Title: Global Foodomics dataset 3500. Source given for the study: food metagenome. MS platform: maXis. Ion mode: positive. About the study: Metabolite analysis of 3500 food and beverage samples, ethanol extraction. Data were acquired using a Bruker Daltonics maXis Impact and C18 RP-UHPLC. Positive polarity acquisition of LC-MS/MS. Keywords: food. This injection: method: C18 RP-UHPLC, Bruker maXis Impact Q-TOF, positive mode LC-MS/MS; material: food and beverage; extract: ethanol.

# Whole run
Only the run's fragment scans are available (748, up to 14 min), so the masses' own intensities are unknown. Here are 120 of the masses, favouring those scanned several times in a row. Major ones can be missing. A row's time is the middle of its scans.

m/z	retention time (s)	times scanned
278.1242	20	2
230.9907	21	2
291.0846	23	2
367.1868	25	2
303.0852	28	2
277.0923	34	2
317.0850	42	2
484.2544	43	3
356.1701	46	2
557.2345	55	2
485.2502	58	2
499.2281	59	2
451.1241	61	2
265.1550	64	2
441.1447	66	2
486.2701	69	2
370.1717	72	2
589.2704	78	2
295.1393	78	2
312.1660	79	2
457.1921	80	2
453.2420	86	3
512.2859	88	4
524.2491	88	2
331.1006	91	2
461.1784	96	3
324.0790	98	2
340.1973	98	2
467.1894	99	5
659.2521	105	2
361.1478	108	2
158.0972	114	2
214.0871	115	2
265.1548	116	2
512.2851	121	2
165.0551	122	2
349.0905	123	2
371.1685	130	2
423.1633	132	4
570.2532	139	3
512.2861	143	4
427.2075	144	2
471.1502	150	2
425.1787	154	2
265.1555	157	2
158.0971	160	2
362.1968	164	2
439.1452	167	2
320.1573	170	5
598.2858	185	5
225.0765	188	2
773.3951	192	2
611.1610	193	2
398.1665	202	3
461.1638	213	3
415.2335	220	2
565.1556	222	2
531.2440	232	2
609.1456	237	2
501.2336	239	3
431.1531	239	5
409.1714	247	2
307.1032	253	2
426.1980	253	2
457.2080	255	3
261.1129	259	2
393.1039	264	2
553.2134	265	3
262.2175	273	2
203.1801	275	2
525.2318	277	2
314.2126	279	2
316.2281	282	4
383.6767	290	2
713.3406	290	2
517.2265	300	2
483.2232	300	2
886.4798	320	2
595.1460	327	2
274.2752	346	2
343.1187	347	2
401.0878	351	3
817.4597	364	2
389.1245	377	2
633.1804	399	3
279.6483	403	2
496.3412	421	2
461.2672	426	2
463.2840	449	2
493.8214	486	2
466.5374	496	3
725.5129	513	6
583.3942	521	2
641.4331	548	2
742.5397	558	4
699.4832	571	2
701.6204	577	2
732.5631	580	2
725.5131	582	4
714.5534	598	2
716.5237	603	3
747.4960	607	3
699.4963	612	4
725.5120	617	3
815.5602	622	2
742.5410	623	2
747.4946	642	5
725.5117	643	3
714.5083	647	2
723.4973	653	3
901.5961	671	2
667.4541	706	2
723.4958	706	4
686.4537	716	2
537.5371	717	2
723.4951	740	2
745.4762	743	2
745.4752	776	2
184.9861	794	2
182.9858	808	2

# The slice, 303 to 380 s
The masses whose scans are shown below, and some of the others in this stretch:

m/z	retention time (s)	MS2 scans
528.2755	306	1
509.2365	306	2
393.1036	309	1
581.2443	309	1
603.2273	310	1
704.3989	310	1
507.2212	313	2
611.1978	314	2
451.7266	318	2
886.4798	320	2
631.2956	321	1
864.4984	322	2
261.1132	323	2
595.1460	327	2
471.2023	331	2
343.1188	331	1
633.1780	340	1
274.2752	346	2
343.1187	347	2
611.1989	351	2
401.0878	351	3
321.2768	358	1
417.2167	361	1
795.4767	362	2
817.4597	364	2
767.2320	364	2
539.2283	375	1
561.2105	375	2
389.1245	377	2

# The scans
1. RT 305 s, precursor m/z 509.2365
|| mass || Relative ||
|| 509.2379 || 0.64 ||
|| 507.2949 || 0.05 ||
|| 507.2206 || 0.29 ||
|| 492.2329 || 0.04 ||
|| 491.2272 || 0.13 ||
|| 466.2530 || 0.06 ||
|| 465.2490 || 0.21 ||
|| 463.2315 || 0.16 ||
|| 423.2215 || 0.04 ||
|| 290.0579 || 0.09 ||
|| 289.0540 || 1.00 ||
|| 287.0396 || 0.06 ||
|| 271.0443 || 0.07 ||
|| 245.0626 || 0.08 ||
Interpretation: Ion C24H38NaO10+, likely [M+Na]+ of C24H38O10; structure open. Confidence 0.90.
Peak assignments: 271.0443 C9H12NaO8+; 289.0540 C9H14NaO9+; 463.2315 C23H36NaO8+ loss of CH2O2; 465.2490 C23H38NaO8+ loss of CO2; 491.2272 C24H36NaO9+ loss of H2O; 509.2379 C24H38NaO10+ precursor

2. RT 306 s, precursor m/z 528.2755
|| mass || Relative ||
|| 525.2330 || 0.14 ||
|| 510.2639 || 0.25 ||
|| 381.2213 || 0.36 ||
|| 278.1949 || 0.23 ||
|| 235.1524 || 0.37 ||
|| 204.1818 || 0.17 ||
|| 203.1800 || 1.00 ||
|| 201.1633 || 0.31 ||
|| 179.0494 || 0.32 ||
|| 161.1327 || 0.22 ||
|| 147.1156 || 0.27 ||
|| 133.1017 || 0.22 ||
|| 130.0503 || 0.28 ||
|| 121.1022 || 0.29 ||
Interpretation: Ion C25H42N3O7S+, likely [M+H]+ of C25H41N3O7S; structure open. Confidence 0.92.
Peak assignments: 121.1022 C9H13+; 130.0503 C5H8NO3+; 133.1017 C10H13+; 161.1327 C12H17+; 203.1800 C15H23+; 235.1524 C15H23S+; 278.1949 C17H28NS+; 381.2213 C20H33N2O3S+; 510.2639 C25H40N3O6S+ loss of H2O

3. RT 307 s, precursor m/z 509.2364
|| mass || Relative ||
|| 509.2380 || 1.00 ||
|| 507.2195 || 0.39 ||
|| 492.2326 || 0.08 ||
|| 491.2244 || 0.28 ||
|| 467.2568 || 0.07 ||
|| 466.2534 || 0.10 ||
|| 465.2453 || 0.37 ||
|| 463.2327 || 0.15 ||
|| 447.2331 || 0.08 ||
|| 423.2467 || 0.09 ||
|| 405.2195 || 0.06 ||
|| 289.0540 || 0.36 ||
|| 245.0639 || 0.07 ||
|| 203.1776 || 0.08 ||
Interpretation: Best ion formula, uncertain: C24H38NaO10+. Confidence 0.67.
Peak assignments: 245.0639 C8H14NaO7+; 289.0540 C9H14NaO9+; 463.2327 C23H36NaO8+ loss of CH2O2; 465.2453 C23H38NaO8+ loss of CO2; 491.2244 C24H36NaO9+ loss of H2O; 492.2326 C24H37NaO9+•; 509.2380 C24H38NaO10+ precursor

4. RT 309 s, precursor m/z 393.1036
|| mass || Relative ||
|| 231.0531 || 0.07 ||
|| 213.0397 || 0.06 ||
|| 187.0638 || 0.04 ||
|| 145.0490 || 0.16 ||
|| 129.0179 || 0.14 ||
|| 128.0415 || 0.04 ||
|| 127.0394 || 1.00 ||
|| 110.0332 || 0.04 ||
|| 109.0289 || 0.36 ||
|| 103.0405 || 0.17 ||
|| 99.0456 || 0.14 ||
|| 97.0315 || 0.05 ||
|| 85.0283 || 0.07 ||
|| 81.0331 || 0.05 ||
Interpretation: Fragments with one fitting formula: 109.0289 C6H5O2+, 85.0283 C4H5O2+.

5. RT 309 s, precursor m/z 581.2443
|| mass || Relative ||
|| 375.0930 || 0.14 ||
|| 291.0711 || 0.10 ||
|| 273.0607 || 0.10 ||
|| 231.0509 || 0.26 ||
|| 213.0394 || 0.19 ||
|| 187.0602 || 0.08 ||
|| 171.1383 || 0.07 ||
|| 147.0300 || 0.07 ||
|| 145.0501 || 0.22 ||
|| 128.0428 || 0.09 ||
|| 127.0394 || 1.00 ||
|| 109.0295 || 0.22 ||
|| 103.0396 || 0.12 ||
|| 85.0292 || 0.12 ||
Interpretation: Fragments with one fitting formula: 109.0295 C6H5O2+, 103.0396 C4H7O3+, 85.0292 C4H5O2+.

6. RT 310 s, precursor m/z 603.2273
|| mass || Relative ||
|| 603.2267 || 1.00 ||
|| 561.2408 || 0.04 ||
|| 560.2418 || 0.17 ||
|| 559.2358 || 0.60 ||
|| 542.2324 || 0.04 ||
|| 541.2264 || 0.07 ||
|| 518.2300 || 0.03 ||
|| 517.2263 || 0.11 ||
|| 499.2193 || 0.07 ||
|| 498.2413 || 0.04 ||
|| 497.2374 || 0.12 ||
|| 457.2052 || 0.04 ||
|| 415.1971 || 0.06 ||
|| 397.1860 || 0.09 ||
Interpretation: Best ion formula, uncertain: C25H40NaO15+. Confidence 0.54.
Peak assignments: 457.2052 C20H34NaO10+; 497.2374 C23H38NaO10+; 517.2263 C22H38NaO12+ loss of C3H2O3; 541.2264 C24H38NaO12+ loss of CH2O3; 559.2358 C24H40NaO13+ loss of CO2; 603.2267 C25H40NaO15+ precursor

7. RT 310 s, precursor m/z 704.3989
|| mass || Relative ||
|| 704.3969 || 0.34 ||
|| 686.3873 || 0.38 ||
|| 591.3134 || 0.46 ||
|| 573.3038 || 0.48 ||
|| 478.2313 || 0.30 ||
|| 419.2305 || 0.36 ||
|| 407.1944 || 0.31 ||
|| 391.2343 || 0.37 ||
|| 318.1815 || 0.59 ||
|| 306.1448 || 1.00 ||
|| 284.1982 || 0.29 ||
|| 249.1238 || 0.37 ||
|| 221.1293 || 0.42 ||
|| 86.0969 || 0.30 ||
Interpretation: Ion C34H54N7O9+, likely [M+H]+ of C34H53N7O9; structure open. Confidence 0.99. Likely class: Carboxylic acids and derivatives.
Peak assignments: 86.0969 C5H12N+; 221.1293 C12H17N2O2+; 249.1238 C13H17N2O3+; 284.1982 C14H26N3O3+; 318.1815 C17H24N3O3+; 407.1944 C19H27N4O6+; 478.2313 C22H32N5O7+; 573.3038 C28H41N6O7+; 591.3134 C28H43N6O8+; 686.3873 C34H52N7O8+ loss of H2O; 704.3969 C34H54N7O9+ precursor

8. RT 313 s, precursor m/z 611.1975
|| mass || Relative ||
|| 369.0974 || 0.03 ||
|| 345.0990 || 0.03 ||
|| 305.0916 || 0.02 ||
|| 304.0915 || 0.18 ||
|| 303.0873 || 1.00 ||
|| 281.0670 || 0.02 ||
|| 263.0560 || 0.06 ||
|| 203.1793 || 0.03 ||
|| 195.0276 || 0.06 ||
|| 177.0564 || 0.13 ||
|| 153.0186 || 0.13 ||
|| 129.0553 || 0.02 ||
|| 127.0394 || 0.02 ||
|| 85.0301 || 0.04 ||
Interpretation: [M+H]+ of C28H34O15; a weak lead is Hesperidin, COc1ccc(C2CC(=O)c3c(O)cc(OC4OC(COC5OC(C)C(O)C(O)C5O)C(O)C(O)C4O)cc3O2)cc1O or something close to it. Confidence 0.52. Likely class: Flavonoids.
Peak assignments: 153.0186 C7H5O4+; 263.0560 C13H11O6+; 303.0873 C16H15O6+

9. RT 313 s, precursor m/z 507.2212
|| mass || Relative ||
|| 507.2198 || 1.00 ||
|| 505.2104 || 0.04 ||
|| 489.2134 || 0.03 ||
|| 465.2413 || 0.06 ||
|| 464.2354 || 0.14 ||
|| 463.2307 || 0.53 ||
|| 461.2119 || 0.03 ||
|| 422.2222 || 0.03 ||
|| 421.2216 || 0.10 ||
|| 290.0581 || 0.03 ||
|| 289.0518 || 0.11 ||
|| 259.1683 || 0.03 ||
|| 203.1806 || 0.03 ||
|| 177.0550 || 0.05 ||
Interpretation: Best ion formula, uncertain: C24H36NaO10+. Another ion of the same compound would help confirm this. Confidence 0.73.
Peak assignments: 177.0550 C10H9O3+; 203.1806 C15H23+; 259.1683 C15H24NaO2+; 421.2216 C21H34NaO7+ loss of C3H2O3; 463.2307 C23H36NaO8+ loss of CO2; 489.2134 C24H34NaO9+ loss of H2O; 507.2198 C24H36NaO10+ precursor

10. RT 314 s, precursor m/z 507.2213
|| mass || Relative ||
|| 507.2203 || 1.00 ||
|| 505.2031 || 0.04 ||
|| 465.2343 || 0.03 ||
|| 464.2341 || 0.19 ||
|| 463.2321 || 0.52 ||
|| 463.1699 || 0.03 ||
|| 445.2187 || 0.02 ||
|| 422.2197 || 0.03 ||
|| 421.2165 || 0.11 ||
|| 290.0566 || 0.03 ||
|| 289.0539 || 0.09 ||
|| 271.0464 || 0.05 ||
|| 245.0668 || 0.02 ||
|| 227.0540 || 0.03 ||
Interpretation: Best ion formula, uncertain: C24H36NaO10+. Another ion of the same compound would help confirm this. Confidence 0.70.
Peak assignments: 227.0540 C8H12NaO6+; 245.0668 C10H13O7+; 271.0464 C11H11O8+; 289.0539 C9H14NaO9+; 463.2321 C23H36NaO8+ loss of CO2; 507.2203 C24H36NaO10+ precursor

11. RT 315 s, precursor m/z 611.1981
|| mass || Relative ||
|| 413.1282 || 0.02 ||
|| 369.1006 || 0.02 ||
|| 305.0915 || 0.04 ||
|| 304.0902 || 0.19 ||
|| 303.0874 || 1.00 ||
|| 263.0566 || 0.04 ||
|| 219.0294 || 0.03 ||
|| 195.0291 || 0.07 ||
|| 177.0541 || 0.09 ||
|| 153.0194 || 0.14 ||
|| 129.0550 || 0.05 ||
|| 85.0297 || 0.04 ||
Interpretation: [M+H]+ of C28H34O15; a weak lead is Hesperidin, COc1ccc(C2CC(=O)c3c(O)cc(OC4OC(COC5OC(C)C(O)C(O)C5O)C(O)C(O)C4O)cc3O2)cc1O or something close to it. Confidence 0.52. Likely class: Flavonoids.
Peak assignments: 85.0297 C4H5O2+; 129.0550 C6H9O3+; 153.0194 C7H5O4+; 195.0291 C9H7O5+; 303.0874 C16H15O6+

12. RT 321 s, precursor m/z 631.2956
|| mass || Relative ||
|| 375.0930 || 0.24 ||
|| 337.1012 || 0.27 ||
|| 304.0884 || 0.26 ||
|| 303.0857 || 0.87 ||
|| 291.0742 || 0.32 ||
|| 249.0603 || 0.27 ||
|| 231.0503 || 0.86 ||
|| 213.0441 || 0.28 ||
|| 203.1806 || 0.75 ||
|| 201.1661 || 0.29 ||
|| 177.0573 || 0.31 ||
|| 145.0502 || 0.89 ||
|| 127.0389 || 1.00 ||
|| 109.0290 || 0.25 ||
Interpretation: Fragments with one fitting formula: 109.0290 C6H5O2+.

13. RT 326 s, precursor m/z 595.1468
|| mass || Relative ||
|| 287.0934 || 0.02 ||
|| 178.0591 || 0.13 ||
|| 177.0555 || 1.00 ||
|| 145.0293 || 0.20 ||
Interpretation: Best ion formula, uncertain: C30H27O13+. Confidence 0.70.
Peak assignments: 145.0293 C9H5O2+; 177.0555 C10H9O3+

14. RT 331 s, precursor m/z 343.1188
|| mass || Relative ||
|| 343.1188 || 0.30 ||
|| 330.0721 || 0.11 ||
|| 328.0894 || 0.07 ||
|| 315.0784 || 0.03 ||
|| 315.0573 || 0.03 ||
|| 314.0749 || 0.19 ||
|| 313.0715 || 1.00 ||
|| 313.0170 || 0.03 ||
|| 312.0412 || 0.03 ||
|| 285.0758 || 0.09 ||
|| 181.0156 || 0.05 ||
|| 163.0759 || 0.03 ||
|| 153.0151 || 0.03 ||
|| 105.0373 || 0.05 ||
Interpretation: [M+H]+ of C19H18O6; a weak lead is 6-Demethoxytangeretin, COc1ccc(-c2cc(=O)c3c(OC)cc(OC)c(OC)c3o2)cc1 or something close to it. A better scan would help confirm this. Confidence 0.57.
Candidates for C19H18O6 [M+H]+, with the chance of each: 6-Demethoxytangeretin, COc1ccc(-c2cc(=O)c3c(OC)cc(OC)c(OC)c3o2)cc1, p=0.10; COc1ccc(-c2coc3c(OC)c(OC)cc(OC)c3c2=O)cc1, p=0.03; other, p=0.87
Peak assignments: 285.0758 C16H13O5+ loss of C3H6O; 313.0715 C17H13O6+ loss of C2H6; 343.1188 C19H19O6+ precursor

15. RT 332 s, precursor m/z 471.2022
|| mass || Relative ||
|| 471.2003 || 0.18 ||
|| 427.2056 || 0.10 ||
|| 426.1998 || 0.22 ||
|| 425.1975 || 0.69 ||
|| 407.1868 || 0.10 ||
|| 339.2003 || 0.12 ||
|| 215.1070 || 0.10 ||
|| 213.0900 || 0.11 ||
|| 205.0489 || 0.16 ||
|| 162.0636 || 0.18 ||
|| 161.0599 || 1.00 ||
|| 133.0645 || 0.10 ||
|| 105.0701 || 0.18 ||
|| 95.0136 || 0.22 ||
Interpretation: Limonin, CC1(C)OC2CC(=O)OCC23C1CC(=O)C1(C)C3CCC2(C)C(c3ccoc3)OC(=O)C3OC321 or a close isomer (C26H30O8, [M+H]+). Confidence 0.95.
Candidates for C26H30O8 [M+H]+, with the chance of each: Limonin, CC1(C)OC2CC(=O)OCC23C1CC(=O)C1(C)C3CCC2(C)C(c3ccoc3)OC(=O)C3OC321, p=0.45; other, p=0.55
Peak assignments: 95.0136 C5H3O2+; 105.0701 C8H9+; 133.0645 C9H9O+; 161.0599 C10H9O2+; 215.1070 C14H15O2+; 407.1868 C25H27O5+ loss of CH2O2 + H2O; 425.1975 C25H29O6+ loss of CH2O2; 471.2003 C26H31O8+ precursor

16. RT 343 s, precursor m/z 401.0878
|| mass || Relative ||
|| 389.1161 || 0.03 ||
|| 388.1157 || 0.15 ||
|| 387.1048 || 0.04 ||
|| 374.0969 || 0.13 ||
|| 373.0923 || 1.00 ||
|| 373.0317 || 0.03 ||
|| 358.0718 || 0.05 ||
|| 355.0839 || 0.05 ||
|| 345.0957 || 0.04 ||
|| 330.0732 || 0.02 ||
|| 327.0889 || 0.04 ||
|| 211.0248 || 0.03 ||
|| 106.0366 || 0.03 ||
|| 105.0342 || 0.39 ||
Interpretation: Formula candidates: C20H17O9+ 0.92. If C20H17O9+: peaks explained: 373.0923 C19H17O8+, 355.0839 C19H15O7+, 105.0342 C7H5O+. Losses from the precursor: CO to 373.0923.

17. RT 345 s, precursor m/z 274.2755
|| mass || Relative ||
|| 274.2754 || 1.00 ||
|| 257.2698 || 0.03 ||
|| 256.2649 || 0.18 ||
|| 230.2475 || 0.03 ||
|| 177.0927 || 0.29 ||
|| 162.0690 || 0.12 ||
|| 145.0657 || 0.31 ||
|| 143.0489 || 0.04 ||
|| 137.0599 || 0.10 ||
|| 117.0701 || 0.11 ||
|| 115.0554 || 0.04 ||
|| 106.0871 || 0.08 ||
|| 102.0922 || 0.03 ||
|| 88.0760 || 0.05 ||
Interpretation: The ion is C16H36NO2+.

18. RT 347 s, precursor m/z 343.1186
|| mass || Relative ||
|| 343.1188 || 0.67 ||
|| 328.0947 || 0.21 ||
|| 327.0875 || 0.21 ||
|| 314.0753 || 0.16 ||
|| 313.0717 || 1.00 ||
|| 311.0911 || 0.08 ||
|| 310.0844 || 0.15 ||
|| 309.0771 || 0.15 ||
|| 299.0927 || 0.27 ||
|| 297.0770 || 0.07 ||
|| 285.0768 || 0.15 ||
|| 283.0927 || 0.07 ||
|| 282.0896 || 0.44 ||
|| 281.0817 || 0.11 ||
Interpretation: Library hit: Scutellarein tetramethyl ether; C19H18O6; [M+H]+; COc1ccc(-c2cc(=O)c3c(OC)c(OC)c(OC)cc3o2)cc1. Isomers are not excluded. Belongs to Phenylpropanoids and polyketides / Flavonoids.
Peak assignments: 281.0817 C17H13O4+ loss of C2H6O2; 282.0896 C17H14O4+•; 285.0768 C16H13O5+ loss of C3H6O; 297.0770 C17H13O5+ loss of C2H6O; 299.0927 C17H15O5+ loss of C2H4O; 309.0771 C18H13O5+; 310.0844 C18H14O5+•; 311.0911 C18H15O5+ loss of CH4O; 313.0717 C17H13O6+ loss of C2H6; 327.0875 C18H15O6+ loss of CH4; 328.0947 C18H16O6+•; 343.1188 C19H19O6+ precursor

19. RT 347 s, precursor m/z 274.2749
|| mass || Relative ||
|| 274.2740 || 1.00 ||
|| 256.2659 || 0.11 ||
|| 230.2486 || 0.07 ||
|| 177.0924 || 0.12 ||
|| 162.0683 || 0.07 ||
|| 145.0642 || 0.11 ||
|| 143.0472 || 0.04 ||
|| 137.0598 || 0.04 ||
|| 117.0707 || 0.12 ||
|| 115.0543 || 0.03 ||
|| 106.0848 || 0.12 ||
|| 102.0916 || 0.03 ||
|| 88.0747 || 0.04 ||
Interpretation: The ion is C16H36NO2+. A better scan would help confirm this.

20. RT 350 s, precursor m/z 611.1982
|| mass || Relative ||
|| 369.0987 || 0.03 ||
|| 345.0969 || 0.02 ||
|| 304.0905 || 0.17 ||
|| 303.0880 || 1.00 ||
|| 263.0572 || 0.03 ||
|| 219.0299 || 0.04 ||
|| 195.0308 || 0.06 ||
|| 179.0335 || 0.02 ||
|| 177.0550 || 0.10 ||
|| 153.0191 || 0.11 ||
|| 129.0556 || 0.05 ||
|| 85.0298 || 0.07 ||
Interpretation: [M+H]+ of C28H34O15; a weak lead is Hesperidin, COc1ccc(C2CC(=O)c3c(O)cc(OC4OC(COC5OC(C)C(O)C(O)C5O)C(O)C(O)C4O)cc3O2)cc1O or something close to it. Confidence 0.52. Likely class: Flavonoids.
Peak assignments: 129.0556 C6H9O3+; 153.0191 C7H5O4+; 177.0550 C10H9O3+; 303.0880 C16H15O6+

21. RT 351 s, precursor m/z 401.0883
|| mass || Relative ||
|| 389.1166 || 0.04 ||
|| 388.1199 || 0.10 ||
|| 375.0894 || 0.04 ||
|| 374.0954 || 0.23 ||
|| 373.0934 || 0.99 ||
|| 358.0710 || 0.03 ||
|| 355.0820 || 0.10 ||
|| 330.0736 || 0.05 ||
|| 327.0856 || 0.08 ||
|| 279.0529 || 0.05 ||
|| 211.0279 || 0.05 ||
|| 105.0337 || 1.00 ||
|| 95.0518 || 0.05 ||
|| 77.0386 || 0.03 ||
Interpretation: Formula candidates: C18H17ClF3N2O3+ 0.48. Losses from the precursor: CO to 373.0934.

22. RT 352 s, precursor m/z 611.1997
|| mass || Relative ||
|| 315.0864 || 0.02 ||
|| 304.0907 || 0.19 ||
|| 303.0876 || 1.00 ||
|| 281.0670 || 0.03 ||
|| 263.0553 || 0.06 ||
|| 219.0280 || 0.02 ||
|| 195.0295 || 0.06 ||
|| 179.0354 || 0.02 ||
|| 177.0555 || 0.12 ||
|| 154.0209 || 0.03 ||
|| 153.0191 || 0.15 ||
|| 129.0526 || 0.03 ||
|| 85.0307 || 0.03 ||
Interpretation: [M+H]+ of C28H34O15; a weak lead is Hesperidin, COc1ccc(C2CC(=O)c3c(O)cc(OC4OC(COC5OC(C)C(O)C(O)C5O)C(O)C(O)C4O)cc3O2)cc1O or something close to it. Confidence 0.52. Likely class: Flavonoids.
Peak assignments: 153.0191 C7H5O4+; 177.0555 C10H9O3+; 195.0295 C9H7O5+; 263.0553 C13H11O6+; 303.0876 C16H15O6+

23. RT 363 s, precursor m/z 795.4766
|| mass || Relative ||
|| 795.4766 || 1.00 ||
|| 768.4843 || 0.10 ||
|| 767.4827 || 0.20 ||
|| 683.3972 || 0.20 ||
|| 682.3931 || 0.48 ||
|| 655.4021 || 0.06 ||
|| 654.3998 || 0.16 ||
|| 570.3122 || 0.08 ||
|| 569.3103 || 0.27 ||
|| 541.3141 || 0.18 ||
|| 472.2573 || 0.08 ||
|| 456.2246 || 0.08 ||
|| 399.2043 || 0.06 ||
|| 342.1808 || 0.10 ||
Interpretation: Ion C41H63N8O8+, likely [M+H]+ of C41H62N8O8; structure open. Confidence 1.00. Likely class: Carboxylic acids and derivatives.
Candidates for C41H62N8O8 [M+H]+, with the chance of each: CC(C)CC1N=C(O)C(CC(C)C)N=C(O)C(CC(C)C)N=C(O)CN=C(O)CN=C(O)C(Cc2ccccc2)N=C(O)C2CCCN2C(=O)C2CCCN2C1=O, p=0.20; CCC(C)C1N=C(O)C(CC(C)C)N=C(O)C(CC(C)C)N=C(O)CN=C(O)CN=C(O)C(Cc2ccccc2)N=C(O)C2CCCN2C(=O)C2CCCN2C1=O (in silico), p=0.05; CCC(C)C1N=C(O)C(CC(C)C)N=C(O)CN=C(O)CN=C(O)C(Cc2ccccc2)N=C(O)C2CCCN2C(=O)C2CCCN2C(=O)C(CC(C)C)N=C1O (in silico), p=0.05; CCC(C)C1N=C(O)CN=C(O)CN=C(O)C(Cc2ccccc2)N=C(O)C2CCCN2C(=O)C2CCCN2C(=O)C(CC(C)C)N=C(O)C(CC(C)C)N=C1O (in silico), p=0.03; other, p=0.67
Peak assignments: 456.2246 C23H30N5O5+; 472.2573 C24H34N5O5+; 682.3931 C35H52N7O7+; 767.4827 C40H63N8O7+ loss of CO; 795.4766 C41H63N8O8+ precursor

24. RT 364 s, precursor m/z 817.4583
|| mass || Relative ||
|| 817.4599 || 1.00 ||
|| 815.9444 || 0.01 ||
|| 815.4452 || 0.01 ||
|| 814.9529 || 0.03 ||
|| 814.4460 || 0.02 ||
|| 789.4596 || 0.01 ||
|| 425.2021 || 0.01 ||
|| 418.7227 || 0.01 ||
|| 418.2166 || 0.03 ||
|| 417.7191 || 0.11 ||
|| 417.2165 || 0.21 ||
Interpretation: Appears at about the same time as scan 23, and the two masses fit one molecule, C41H62N8O8, as [M+H]+ there and [M+Na]+ here. The ion is then C41H62N8NaO8+.

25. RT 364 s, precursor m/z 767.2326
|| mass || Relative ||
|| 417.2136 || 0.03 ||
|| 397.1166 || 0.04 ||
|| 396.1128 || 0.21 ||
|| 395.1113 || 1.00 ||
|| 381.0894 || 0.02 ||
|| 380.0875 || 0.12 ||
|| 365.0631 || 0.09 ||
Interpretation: The ion is C40H40NaO14+. Confidence 1.00. Likely class: Flavonoids.
Peak assignments: 380.0875 C19H17NaO7+•; 395.1113 C20H20NaO7+

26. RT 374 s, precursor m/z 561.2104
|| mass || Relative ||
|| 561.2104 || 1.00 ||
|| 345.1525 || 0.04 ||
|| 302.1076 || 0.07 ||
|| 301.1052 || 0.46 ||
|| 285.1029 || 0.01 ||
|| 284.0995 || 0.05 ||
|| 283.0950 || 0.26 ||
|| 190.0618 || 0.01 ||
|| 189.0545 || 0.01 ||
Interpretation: Ion C30H34NaO9+, likely [M+Na]+ of C30H34O9; structure open. Confidence 0.83.
Candidates for C30H34O9 [M+Na]+, with the chance of each: COc1ccc2c(c1CC(O)C(C)(C)O)OC1(C=C2)OC(Cc2c(OC)ccc3ccc(=O)oc23)C(C)(C)O1, p=0.22; COc1ccc2ccc(=O)oc2c1CC(OC(Cc1c(OC)ccc2ccc(=O)oc12)C(C)(C)O)C(C)(C)O (in silico), p=0.07; C=C(C(=O)OC1CC(=O)C(C2OC(=O)C(=C)C2CCC(C)=O)=C1C)C(C=C1C(=O)C=CC1(C)O)CCC(C)=O, p=0.06; other, p=0.65
Peak assignments: 283.0950 C15H16NaO4+; 301.1052 C15H18NaO5+; 345.1525 C14H26NaO8+; 561.2104 C30H34NaO9+ precursor

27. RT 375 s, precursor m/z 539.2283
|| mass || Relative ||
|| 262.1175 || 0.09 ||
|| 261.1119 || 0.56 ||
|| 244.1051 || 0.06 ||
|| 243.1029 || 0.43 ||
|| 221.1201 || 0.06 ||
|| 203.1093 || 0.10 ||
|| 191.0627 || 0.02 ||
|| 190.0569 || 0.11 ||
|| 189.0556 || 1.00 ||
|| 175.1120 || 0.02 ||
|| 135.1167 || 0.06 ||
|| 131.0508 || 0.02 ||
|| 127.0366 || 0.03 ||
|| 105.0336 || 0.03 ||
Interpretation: Comes out with scan 26, and the two masses fit one molecule, C30H34O9, as [M+Na]+ there and [M+H]+ here. That would make the ion C30H35O9+.
Candidates for C30H34O9 [M+H]+, with the chance of each: COc1ccc2ccc(=O)oc2c1CC(OC(Cc1c(OC)ccc2ccc(=O)oc12)C(C)(C)O)C(C)(C)O (in silico), p=0.11; COc1ccc2c(c1CC(O)C(C)(C)O)OC1(C=C2)OC(Cc2c(OC)ccc3ccc(=O)oc23)C(C)(C)O1, p=0.06; other, p=0.83
Peak assignments: 135.1167 C10H15+; 189.0556 C11H9O3+; 243.1029 C15H15O3+; 261.1119 C15H17O4+

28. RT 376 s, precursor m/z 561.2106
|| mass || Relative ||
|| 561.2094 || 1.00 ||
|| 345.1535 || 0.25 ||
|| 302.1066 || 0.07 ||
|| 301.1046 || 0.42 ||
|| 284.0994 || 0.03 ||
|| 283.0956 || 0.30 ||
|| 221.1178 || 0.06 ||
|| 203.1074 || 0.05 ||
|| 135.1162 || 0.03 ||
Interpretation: Ion C30H34NaO9+, likely [M+Na]+ of C30H34O9; structure open. Confidence 0.80.
Candidates for C30H34O9 [M+Na]+, with the chance of each: COc1ccc2c(c1CC(O)C(C)(C)O)OC1(C=C2)OC(Cc2c(OC)ccc3ccc(=O)oc23)C(C)(C)O1, p=0.22; COc1ccc2ccc(=O)oc2c1CC(OC(Cc1c(OC)ccc2ccc(=O)oc12)C(C)(C)O)C(C)(C)O (in silico), p=0.07; C=C(C(=O)OC1CC(=O)C(C2OC(=O)C(=C)C2CCC(C)=O)=C1C)C(C=C1C(=O)C=CC1(C)O)CCC(C)=O, p=0.06; other, p=0.65
Peak assignments: 203.1074 C13H15O2+; 221.1178 C13H17O3+; 283.0956 C15H16NaO4+; 301.1046 C15H18NaO5+; 345.1535 C14H26NaO8+; 561.2094 C30H34NaO9+ precursor

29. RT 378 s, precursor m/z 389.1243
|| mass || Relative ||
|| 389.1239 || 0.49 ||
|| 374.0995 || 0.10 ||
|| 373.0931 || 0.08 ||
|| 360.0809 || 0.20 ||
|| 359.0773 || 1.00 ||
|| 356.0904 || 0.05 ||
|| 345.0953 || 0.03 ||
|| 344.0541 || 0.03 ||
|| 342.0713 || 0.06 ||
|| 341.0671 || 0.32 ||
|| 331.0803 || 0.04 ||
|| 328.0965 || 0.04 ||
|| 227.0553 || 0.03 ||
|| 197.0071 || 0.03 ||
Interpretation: [M+H]+, C20H20O8, COc1ccc(-c2cc(=O)c3c(O)c(OC)c(OC)c(OC)c3o2)cc1OC, 5-Demethylnobiletin [level 2] Regioisomers cannot be ruled out by MS2. Belongs to Phenylpropanoids and polyketides / Flavonoids.
Peak assignments: 227.0553 C10H11O6+; 341.0671 C18H13O7+; 359.0773 C18H15O8+ loss of C2H6; 373.0931 C19H17O8+ loss of CH4; 374.0995 C19H18O8+•; 389.1239 C20H21O8+ precursor

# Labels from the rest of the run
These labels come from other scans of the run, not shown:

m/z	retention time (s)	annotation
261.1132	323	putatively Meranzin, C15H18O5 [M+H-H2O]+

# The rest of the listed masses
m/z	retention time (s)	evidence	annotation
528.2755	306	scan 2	probably C25H41N3O7S [M+H]+
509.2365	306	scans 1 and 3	probably C24H38O10 [M+Na]+
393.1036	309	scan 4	unassigned
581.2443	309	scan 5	unassigned
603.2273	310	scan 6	tentatively C25H40NaO15+
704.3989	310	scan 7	probably C34H53N7O9 [M+H]+
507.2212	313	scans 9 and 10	tentatively C24H36NaO10+
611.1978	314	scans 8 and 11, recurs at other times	tentatively Hesperidin or an isomer, C28H34O15 [M+H]+ (perhaps background, or a peak's tail)
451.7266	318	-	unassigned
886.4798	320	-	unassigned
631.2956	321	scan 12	unassigned
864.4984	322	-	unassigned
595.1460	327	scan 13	tentatively C30H27O13+
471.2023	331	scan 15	Limonin or an isomer, C26H30O8 [M+H]+
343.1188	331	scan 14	tentatively 6-Demethoxytangeretin or an isomer, C19H18O6 [M+H]+
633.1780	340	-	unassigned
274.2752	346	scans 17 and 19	probably C16H36NO2+
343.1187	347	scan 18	putatively Scutellarein tetramethyl ether, C19H18O6 [M+H]+
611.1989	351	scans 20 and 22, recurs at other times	tentatively Hesperidin or an isomer, C28H34O15 [M+H]+ (perhaps background, or a peak's tail)
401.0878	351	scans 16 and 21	unassigned
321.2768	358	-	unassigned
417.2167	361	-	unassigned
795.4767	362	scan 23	probably C41H62N8O8 [M+H]+
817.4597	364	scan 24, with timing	probably [M+Na]+ of the molecule that gives 795.4767 (C41H62N8O8)
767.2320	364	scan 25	C40H40NaO14+
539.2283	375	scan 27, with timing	probably [M+H]+ of the molecule that gives 561.2105 (C30H34O9)
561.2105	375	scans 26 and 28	probably C30H34O9 [M+Na]+
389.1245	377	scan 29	putatively 5-Demethylnobiletin, C20H20O8 [M+H]+

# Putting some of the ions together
- At 362 s, 2 masses probably come from one molecule, C41H62N8O8: 795.4767 [M+H]+ and 817.4597 [M+Na]+.
- At 375 s, 2 masses probably come from one molecule, C30H34O9: 561.2105 [M+Na]+ and 539.2283 [M+H]+.